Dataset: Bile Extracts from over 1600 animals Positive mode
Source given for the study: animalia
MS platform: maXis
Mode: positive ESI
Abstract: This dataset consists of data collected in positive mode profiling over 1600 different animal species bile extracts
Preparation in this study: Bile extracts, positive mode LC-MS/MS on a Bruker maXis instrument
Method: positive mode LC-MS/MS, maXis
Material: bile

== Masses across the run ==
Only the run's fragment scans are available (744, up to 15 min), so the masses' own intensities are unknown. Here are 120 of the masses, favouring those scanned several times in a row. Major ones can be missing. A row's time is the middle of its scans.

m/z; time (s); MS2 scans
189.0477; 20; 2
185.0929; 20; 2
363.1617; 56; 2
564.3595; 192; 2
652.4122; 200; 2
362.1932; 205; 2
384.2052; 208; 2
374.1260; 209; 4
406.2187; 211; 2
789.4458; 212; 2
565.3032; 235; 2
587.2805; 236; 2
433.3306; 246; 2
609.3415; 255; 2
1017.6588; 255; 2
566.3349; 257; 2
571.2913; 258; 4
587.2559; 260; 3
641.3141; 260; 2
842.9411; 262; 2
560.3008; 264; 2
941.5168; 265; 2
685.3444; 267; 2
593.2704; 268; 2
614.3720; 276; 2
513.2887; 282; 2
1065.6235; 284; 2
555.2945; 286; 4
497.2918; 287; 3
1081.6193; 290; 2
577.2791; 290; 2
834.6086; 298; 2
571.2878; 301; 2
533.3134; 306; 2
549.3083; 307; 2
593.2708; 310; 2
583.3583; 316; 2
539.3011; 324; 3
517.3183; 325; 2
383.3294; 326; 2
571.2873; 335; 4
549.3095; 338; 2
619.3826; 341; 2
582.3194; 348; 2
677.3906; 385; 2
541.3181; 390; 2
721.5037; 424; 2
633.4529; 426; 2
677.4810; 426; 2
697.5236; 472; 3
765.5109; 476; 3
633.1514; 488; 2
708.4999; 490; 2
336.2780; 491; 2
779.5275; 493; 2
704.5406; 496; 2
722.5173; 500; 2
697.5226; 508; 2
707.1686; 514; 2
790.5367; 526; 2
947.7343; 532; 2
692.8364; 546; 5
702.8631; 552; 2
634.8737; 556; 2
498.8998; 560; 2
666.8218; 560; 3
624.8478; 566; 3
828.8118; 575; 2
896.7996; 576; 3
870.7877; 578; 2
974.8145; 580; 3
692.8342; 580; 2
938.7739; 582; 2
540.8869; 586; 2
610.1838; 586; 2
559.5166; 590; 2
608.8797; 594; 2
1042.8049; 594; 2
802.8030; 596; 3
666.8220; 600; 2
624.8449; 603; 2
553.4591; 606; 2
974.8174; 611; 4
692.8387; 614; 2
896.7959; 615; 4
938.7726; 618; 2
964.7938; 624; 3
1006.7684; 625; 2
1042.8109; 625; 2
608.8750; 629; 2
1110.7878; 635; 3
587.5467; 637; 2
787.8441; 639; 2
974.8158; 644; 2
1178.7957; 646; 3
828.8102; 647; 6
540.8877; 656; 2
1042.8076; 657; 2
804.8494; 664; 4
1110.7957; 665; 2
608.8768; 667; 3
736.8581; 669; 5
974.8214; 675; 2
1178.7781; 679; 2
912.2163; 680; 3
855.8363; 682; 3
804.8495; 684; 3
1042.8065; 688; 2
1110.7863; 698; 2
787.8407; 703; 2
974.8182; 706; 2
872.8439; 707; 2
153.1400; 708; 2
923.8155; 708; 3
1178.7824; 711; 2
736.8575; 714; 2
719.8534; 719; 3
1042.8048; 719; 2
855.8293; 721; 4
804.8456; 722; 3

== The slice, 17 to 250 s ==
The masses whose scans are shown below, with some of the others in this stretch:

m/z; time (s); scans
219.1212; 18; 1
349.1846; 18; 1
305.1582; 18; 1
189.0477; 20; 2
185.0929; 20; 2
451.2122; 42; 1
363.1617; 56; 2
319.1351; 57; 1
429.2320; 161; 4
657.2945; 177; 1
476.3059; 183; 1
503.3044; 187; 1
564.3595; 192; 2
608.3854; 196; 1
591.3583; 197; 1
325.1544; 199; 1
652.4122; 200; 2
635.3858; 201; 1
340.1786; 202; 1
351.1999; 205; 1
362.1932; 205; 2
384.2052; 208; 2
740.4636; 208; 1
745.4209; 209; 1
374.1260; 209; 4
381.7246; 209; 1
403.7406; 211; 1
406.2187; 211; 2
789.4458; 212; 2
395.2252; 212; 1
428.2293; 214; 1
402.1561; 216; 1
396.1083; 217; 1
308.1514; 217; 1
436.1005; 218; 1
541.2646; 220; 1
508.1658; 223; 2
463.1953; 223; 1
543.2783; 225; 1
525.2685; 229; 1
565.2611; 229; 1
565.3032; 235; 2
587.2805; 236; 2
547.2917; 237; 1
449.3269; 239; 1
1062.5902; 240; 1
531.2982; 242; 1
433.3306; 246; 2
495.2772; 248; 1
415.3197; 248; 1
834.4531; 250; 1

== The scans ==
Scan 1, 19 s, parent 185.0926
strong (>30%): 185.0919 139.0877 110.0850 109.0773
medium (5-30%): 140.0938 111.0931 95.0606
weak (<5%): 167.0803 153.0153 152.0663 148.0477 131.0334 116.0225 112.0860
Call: Best ion formula, uncertain: C8H13N2O3+. Estimated probability 0.73.
Annotated peaks: 185.0919 = precursor; 139.0877 = C7H11N2O+ (loss of CH2O2); 109.0773 = C6H9N2+ (loss of C2H4O3); 95.0606 = C5H7N2+ (loss of C3H6O3)

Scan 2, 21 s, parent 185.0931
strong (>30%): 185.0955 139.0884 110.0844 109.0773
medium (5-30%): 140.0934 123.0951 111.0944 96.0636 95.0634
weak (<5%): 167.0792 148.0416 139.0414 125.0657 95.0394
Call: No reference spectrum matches. Formula: undetermined. Losses from the precursor: CH2O2 to 139.0884. Small ions: 109.0773 C6H9N2+.

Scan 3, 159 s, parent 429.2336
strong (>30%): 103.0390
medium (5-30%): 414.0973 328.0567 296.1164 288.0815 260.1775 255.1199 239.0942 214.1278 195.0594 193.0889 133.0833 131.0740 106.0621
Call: Best ion formula, uncertain: C18H37O11+. A better scan would help confirm this. Estimated probability 0.75.
Annotated peaks: 103.0390 = C4H7O3+

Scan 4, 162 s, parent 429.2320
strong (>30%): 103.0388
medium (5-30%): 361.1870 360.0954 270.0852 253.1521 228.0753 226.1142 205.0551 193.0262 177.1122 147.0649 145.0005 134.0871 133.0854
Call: Best ion formula, uncertain: C18H37O11+. Estimated probability 0.76.
Annotated peaks: 361.1870 = C17H29O8+; 177.1122 = C8H17O4+; 147.0649 = C6H11O4+; 133.0854 = C6H13O3+; 103.0388 = C4H7O3+

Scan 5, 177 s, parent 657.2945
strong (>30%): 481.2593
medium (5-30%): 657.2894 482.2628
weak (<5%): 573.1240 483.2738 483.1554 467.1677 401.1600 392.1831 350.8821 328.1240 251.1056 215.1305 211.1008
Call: Likely formula C26H50O17 ([M+Na]+, ion C26H50NaO17+). Estimated probability 0.83.
Structure candidates for C26H50O17 [M+Na]+, most likely first: 0.15 O=C(O)C1OC(OCCOCCOCCOCCOCCOCCOCCOCCOCCOCCO)C(O)C(O)C1O (in silico); 0.85 not listed
Annotated peaks: 657.2894 = precursor; 481.2593 = C20H42NaO11+

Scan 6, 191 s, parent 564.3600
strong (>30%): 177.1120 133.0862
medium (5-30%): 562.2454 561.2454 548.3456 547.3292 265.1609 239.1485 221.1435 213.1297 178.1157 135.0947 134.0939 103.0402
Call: [M+NH4]+ of C24H50O13, probably dodecaethylene glycol, OCCOCCOCCOCCOCCOCCOCCOCCOCCOCCOCCOCCO. Estimated probability 0.81.
Structure candidates for C24H50O13 [M+NH4]+, most likely first: 0.81 dodecaethylene glycol, OCCOCCOCCOCCOCCOCCOCCOCCOCCOCCOCCOCCO; 0.19 not listed
Annotated peaks: 547.3292 = C24H51O13+ (loss of NH3); 239.1485 = C10H23O6+; 177.1120 = C8H17O4+; 133.0862 = C6H13O3+; 103.0402 = C4H7O3+

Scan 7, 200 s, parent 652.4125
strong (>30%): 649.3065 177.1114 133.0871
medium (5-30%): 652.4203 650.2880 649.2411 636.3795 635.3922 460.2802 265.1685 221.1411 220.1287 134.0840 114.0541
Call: Best ion formula, uncertain: C28H62NO15+. Estimated probability 0.74.
Annotated peaks: 636.3795 = C27H58NO15+ (loss of CH4); 177.1114 = C8H17O4+; 133.0871 = C6H13O3+

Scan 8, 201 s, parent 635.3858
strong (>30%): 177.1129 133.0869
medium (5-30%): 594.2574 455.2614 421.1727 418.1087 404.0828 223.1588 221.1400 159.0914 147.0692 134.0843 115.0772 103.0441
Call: [M+H]+ of C28H58O15, probably HO-PEG14-OH, OCCOCCOCCOCCOCCOCCOCCOCCOCCOCCOCCOCCOCCOCCO. Estimated probability 0.84. Likely class: Organooxygen compounds.
Structure candidates for C28H58O15 [M+H]+, most likely first: 0.84 HO-PEG14-OH, OCCOCCOCCOCCOCCOCCOCCOCCOCCOCCOCCOCCOCCOCCO; 0.16 not listed
Annotated peaks: 221.1400 = C10H21O5+; 177.1129 = C8H17O4+; 133.0869 = C6H13O3+

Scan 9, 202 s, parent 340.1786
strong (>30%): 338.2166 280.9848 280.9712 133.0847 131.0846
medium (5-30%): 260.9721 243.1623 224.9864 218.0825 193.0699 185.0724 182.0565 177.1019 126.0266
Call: Best ion formula, uncertain: C14H30NO6S+. A better scan would help confirm this. Much of the strong signal is not assigned to this ion.

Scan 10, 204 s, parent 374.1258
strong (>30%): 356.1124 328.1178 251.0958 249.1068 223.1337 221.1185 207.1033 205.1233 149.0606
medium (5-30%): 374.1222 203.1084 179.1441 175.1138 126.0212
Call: Best ion formula, uncertain: C16H24NO7S+. Estimated probability 0.78.
Annotated peaks: 374.1222 = precursor; 356.1124 = C16H22NO6S+ (loss of H2O); 328.1178 = C15H22NO5S+ (loss of CH2O2); 251.0958 = C10H19O5S+; 223.1337 = C13H19O3+; 207.1033 = C9H19O3S+; 203.1084 = C10H19O2S+; 179.1441 = C12H19O+; 175.1138 = C9H19OS+; 149.0606 = C9H9O2+; 126.0212 = C2H8NO3S+

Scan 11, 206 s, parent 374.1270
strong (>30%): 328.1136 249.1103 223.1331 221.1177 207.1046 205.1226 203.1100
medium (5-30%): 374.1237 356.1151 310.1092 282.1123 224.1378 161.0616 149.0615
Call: Best ion formula, uncertain: C16H24NO7S+. A better scan would help confirm this. Estimated probability 0.74.
Annotated peaks: 374.1237 = precursor; 356.1151 = C16H22NO6S+ (loss of H2O); 310.1092 = C15H20NO4S+ (loss of CH2O2 + H2O); 249.1103 = C14H17O4+; 223.1331 = C13H19O3+; 221.1177 = C13H17O3+; 207.1046 = C9H19O3S+; 205.1226 = C13H17O2+; 203.1100 = C10H19O2S+; 161.0616 = C7H13O2S+; 149.0615 = C6H13O2S+

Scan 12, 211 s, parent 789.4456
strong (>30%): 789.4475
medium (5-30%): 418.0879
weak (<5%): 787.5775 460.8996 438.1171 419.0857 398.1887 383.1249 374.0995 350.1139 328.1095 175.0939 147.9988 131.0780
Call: Best ion formula, uncertain: C34H70NaO18+. This ion alone may not settle the call.

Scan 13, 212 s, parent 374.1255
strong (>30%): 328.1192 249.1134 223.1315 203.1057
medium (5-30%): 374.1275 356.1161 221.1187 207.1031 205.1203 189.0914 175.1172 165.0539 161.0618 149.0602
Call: Best ion formula, uncertain: C16H24NO7S+. A better scan would help confirm this. Estimated probability 0.74.
Annotated peaks: 374.1275 = precursor; 356.1161 = C16H22NO6S+ (loss of H2O); 328.1192 = C15H22NO5S+ (loss of CH2O2); 223.1315 = C13H19O3+; 205.1203 = C13H17O2+; 203.1057 = C13H15O2+; 189.0914 = C12H13O2+; 165.0539 = C9H9O3+; 161.0618 = C7H13O2S+; 149.0602 = C9H9O2+

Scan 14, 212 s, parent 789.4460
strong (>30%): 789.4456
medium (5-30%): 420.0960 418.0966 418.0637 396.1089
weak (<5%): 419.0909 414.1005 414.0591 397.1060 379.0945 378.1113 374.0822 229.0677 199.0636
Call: Best ion formula, uncertain: C34H70NaO18+. This ion alone may not settle the call.

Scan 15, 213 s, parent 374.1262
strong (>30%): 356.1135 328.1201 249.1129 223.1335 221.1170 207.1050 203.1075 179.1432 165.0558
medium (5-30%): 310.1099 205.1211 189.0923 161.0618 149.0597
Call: Best ion formula, uncertain: C16H24NO7S+. Estimated probability 0.76.
Annotated peaks: 356.1135 = C16H22NO6S+ (loss of H2O); 328.1201 = C15H22NO5S+ (loss of CH2O2); 310.1099 = C15H20NO4S+ (loss of CH2O2 + H2O); 223.1335 = C13H19O3+; 221.1170 = C13H17O3+; 207.1050 = C9H19O3S+; 205.1211 = C13H17O2+; 203.1075 = C13H15O2+; 179.1432 = C12H19O+; 165.0558 = C9H9O3+; 161.0618 = C7H13O2S+; 149.0597 = C9H9O2+

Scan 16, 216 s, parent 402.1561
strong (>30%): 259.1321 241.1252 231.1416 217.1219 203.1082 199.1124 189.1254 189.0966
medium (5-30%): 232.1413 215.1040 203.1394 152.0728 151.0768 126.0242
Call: Likely formula C18H27NO7S ([M+H]+, ion C18H28NO7S+). A better scan would help confirm this. Estimated probability 0.88.
Annotated peaks: 259.1321 = C16H19O3+; 241.1252 = C13H21O2S+; 231.1416 = C12H23O2S+; 217.1219 = C14H17O2+; 199.1124 = C14H15O+; 189.1254 = C13H17O+; 152.0728 = C5H14NO2S+

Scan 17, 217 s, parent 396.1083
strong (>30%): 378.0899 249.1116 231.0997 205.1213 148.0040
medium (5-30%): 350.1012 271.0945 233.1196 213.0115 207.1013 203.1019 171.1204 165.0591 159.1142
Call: Best ion formula, uncertain: C16H23NNaO7S+. This ion alone may not settle the call. Estimated probability 0.68.
Annotated peaks: 350.1012 = C15H21NNaO5S+ (loss of CH2O2); 233.1196 = C11H21O3S+; 207.1013 = C12H15O3+; 203.1019 = C11H16NaO2+; 171.1204 = C10H19S+; 165.0591 = C6H13O3S+

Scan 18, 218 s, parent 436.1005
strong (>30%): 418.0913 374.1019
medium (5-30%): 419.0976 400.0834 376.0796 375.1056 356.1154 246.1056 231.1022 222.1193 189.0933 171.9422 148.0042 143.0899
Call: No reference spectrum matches. Ranked ion formulas (unconfirmed): C15H22N3O10S+ 0.23. Losses from the precursor: H2O to 418.0913.

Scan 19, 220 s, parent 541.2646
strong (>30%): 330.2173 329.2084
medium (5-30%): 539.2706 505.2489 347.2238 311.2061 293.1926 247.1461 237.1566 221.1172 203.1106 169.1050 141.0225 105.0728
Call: Best ion formula, uncertain: C27H41O11+. Estimated probability 0.77.
Structure candidates for C27H40O11 [M+H]+, most likely first: 0.39 Tetrahydroaldosterone-3-glucuronide, CC12CCC(OC3OC(C(=O)O)C(O)C(O)C3O)CC1CCC1C2C2CC3(C(O)O2)C(C(=O)CO)CCC13; 0.14 CC12CCC(OC3OC(C(=O)O)C(O)C(O)C3O)CC1CCC1C2C(=O)CC2(C)C1CCC2(O)C(=O)CO; 0.04 CC12CCC(O)CC1CCC1C2C(=O)CC2(C)C1CCC2(O)C(=O)COC1OC(C(=O)O)C(O)C(O)C1O; 0.43 not listed
Annotated peaks: 347.2238 = C21H31O4+; 329.2084 = C21H29O3+; 311.2061 = C14H31O7+; 293.1926 = C14H29O6+; 247.1461 = C19H19+; 221.1172 = C13H17O3+

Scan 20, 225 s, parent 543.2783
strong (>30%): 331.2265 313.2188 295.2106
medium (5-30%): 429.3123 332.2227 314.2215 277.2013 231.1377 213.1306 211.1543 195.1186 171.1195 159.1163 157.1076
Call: Composition C27H43O11+; not identified further. Estimated probability 0.95.
Structure candidates for C27H42O11 [M+H]+, most likely first: 0.32 CC12CCC(OC3OC(C(=O)O)C(O)C(O)C3O)CC1CCC1C2C(O)CC2(C)C1CCC2(O)C(=O)CO; 0.68 not listed
Annotated peaks: 331.2265 = C21H31O3+; 313.2188 = C21H29O2+; 295.2106 = C14H31O6+; 277.2013 = C14H29O5+; 231.1377 = C15H19O2+; 159.1163 = C12H15+

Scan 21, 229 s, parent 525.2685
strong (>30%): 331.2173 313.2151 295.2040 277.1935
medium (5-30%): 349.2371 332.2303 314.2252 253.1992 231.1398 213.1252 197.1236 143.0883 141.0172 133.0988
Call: Composition C27H41O10+; not identified further. Estimated probability 0.93.
Annotated peaks: 349.2371 = C21H33O4+; 313.2151 = C21H29O2+; 295.2040 = C21H27O+; 277.1935 = C21H25+; 231.1398 = C15H19O2+; 213.1252 = C15H17O+; 141.0172 = C6H5O4+

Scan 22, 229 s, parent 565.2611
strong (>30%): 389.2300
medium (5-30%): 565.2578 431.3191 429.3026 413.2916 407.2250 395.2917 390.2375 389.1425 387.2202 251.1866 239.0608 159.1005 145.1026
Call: Best ion formula, uncertain: C27H42NaO11+. Estimated probability 0.57.
Annotated peaks: 565.2578 = precursor; 413.2916 = C23H41O6+; 389.2300 = C21H34NaO5+; 387.2202 = C16H35O10+; 251.1866 = C12H27O5+; 159.1005 = C8H15O3+

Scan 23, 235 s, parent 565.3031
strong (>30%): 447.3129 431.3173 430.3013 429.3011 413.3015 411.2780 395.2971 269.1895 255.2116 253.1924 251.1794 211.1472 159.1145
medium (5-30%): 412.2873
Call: Best ion formula, uncertain: C27H49O10S+. This ion alone may not settle the call. Estimated probability 0.75.
Annotated peaks: 447.3129 = C24H47O5S+; 431.3173 = C24H47O4S+; 429.3011 = C24H45O4S+; 411.2780 = C20H43O6S+; 269.1895 = C19H25O+; 253.1924 = C19H25+; 251.1794 = C19H23+; 211.1472 = C16H19+

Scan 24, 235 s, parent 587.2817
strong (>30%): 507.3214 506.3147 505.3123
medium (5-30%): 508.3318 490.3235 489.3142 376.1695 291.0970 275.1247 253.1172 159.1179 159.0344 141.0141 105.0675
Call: Best ion formula, uncertain: C27H48NaO10S+. This ion alone may not settle the call. Estimated probability 0.71.
Annotated peaks: 505.3123 = C27H46NaO7+ (loss of H2O3S); 489.3142 = C27H46NaO6+ (loss of H2O4S); 159.1179 = C12H15+; 141.0141 = C4H6NaO4+

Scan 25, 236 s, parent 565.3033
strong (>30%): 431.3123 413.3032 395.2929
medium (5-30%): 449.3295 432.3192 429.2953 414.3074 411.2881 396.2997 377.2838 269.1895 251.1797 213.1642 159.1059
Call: Best ion formula, uncertain: C27H49O10S+. This ion alone may not settle the call. Much of the strong signal is not assigned to this ion.

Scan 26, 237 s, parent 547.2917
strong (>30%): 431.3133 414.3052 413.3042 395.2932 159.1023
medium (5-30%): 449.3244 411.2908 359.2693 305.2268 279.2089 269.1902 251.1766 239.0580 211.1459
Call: Likely formula C27H46O9S ([M+H]+, ion C27H47O9S+). Estimated probability 0.82.
Annotated peaks: 449.3244 = C27H45O5+ (loss of H2O4S); 413.3042 = C24H45O3S+; 305.2268 = C20H33S+; 279.2089 = C21H27+; 269.1902 = C19H25O+; 251.1766 = C19H23+; 239.0580 = C8H15O6S+; 211.1459 = C16H19+; 159.1023 = C8H15O3+

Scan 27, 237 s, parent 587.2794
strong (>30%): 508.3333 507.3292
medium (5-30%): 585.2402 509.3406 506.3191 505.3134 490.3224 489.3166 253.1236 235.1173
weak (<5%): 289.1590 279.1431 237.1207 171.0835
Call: Best ion formula, uncertain: C27H48NaO10S+. This ion alone may not settle the call. Estimated probability 0.72.
Annotated peaks: 507.3292 = C27H48NaO7+ (loss of SO3); 505.3134 = C27H46NaO7+ (loss of H2O3S); 489.3166 = C27H46NaO6+ (loss of H2O4S); 235.1173 = C10H19O6+; 171.0835 = C9H15OS+

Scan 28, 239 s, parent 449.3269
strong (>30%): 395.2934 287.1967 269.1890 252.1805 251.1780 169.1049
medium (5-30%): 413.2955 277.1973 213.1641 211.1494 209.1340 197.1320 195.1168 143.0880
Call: Best ion formula, uncertain: C27H45O5+. Much of the strong signal is not assigned to this ion.

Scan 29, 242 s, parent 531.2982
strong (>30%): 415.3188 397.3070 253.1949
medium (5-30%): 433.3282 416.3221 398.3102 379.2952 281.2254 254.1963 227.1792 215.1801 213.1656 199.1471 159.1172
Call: Composition C27H47O8S+; not identified further. Much of the strong signal is not assigned to this ion.

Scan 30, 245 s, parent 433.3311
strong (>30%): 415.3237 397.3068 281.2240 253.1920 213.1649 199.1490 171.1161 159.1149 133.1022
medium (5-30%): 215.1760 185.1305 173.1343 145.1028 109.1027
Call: Composition C27H45O4+; not identified further. A better scan would help confirm this. Much of the strong signal is not assigned to this ion.

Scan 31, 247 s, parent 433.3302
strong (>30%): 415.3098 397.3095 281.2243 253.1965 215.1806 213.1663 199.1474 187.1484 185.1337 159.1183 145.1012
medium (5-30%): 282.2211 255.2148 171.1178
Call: Composition C27H45O4+; not identified further. A better scan would help confirm this. Estimated probability 0.98.
Annotated peaks: 397.3095 = C27H41O2+ (loss of 2 H2O); 215.1806 = C16H23+; 199.1474 = C15H19+; 187.1484 = C14H19+; 185.1337 = C14H17+; 171.1178 = C13H15+; 145.1012 = C11H13+

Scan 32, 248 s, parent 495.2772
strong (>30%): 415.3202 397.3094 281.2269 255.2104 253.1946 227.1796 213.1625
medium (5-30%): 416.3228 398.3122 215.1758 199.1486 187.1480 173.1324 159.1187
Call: Likely formula C27H46O8S ([M+H-2H2O]+, ion C27H43O6S+). Estimated probability 0.80.
Structure candidates for C27H46O8S [M+H-2H2O]+, most likely first: 0.08 CC(CCC1OCC1COS(=O)(=O)O)C1CCC2C3C(O)CC4CC(O)CCC4(C)C3CC(O)C12C (in silico); 0.03 CC(COS(=O)(=O)O)C(=O)CCC(C)C1CCC2C3C(O)CC4CC(O)CCC4(C)C3CC(O)C12C (in silico); 0.89 not listed
Annotated peaks: 415.3202 = C27H43O3+ (loss of SO3); 397.3094 = C27H41O2+ (loss of H2O4S); 255.2104 = C19H27+; 253.1946 = C19H25+; 227.1796 = C17H23+; 213.1625 = C16H21+; 199.1486 = C15H19+; 187.1480 = C14H19+; 173.1324 = C13H17+; 159.1187 = C9H19S+

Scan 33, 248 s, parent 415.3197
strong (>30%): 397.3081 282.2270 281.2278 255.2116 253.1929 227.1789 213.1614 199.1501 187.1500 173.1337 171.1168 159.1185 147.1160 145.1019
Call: Composition C27H43O3+; not identified further. Estimated probability 1.00.
Annotated peaks: 397.3081 = C27H41O2+ (loss of H2O); 281.2278 = C21H29+; 255.2116 = C19H27+; 253.1929 = C19H25+; 227.1789 = C17H23+; 213.1614 = C16H21+; 173.1337 = C13H17+; 171.1168 = C13H15+; 147.1160 = C11H15+; 145.1019 = C11H13+

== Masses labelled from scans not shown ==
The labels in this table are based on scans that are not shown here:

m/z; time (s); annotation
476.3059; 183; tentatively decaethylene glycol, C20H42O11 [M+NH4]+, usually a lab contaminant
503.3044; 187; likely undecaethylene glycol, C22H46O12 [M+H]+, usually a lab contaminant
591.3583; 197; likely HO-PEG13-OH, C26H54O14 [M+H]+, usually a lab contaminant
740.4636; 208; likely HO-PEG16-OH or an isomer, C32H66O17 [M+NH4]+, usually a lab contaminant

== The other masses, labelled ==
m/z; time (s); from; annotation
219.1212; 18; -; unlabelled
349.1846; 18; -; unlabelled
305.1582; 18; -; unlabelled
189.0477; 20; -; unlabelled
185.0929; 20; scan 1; tentatively C8H13N2O3+
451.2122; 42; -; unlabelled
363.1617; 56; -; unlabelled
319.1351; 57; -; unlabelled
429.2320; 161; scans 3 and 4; tentatively C18H37O11+
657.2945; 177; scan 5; probably C26H50O17 [M+Na]+
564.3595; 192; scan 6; likely dodecaethylene glycol, C24H50O13 [M+NH4]+, usually a lab contaminant
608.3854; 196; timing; probably [M+NH4]+ of the molecule that gives 591.3583 (likely HO-PEG13-OH), usually a lab contaminant
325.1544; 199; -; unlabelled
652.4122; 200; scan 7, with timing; probably [M+NH4]+ of the molecule that gives 635.3858 (likely HO-PEG14-OH), usually a lab contaminant
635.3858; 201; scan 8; likely HO-PEG14-OH, C28H58O15 [M+H]+, usually a lab contaminant
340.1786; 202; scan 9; tentatively C14H30NO6S+ (the spectrum may be mixed), in a PEG-type series, so probably a contaminant
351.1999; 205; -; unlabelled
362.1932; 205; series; probably a PEG-type polymer or detergent, in a series with steps of C2H4O
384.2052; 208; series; probably a PEG-type polymer or detergent, in a series with steps of C2H4O
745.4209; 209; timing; probably [M+Na]+ of the molecule that gives 740.4636 (likely HO-PEG16-OH or an isomer), usually a lab contaminant
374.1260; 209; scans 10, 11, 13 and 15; tentatively C16H24NO7S+
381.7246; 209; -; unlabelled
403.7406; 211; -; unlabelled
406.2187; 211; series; probably a PEG-type polymer or detergent, in a series with steps of C2H4O
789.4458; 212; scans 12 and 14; tentatively C34H70NaO18+
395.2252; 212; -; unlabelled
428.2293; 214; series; probably a PEG-type polymer or detergent, in a series with steps of C2H4O
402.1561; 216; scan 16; probably C18H27NO7S [M+H]+
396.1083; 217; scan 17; tentatively C16H23NNaO7S+
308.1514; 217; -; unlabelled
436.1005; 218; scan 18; unlabelled
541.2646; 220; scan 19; tentatively C27H41O11+
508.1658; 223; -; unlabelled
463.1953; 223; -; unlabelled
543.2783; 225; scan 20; C27H43O11+
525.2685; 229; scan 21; C27H41O10+
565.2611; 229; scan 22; tentatively C27H42NaO11+
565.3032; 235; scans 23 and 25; tentatively C27H49O10S+
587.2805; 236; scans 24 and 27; tentatively C27H48NaO10S+
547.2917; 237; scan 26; probably C27H46O9S [M+H]+
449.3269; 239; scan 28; tentatively C27H45O5+ (the spectrum may be mixed)
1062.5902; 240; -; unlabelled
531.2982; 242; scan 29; probably C27H47O8S+ (the spectrum may be mixed)
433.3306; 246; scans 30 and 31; probably C27H45O4+ (the spectrum may be mixed)
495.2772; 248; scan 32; probably C27H46O8S [M+H-2H2O]+
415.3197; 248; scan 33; C27H43O3+
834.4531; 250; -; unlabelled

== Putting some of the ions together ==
- At 197 s, 2 masses probably come from one molecule, likely HO-PEG13-OH (C26H54O14), usually a lab contaminant: 591.3583 [M+H]+ and 608.3854 [M+NH4]+.
- At 201 s, 2 masses probably come from one molecule, likely HO-PEG14-OH (C28H58O15), usually a lab contaminant: 635.3858 [M+H]+ and 652.4122 [M+NH4]+.
- At 208 s, 2 masses probably come from one molecule, likely HO-PEG16-OH or an isomer (C32H66O17), usually a lab contaminant: 740.4636 [M+NH4]+ and 745.4209 [M+Na]+.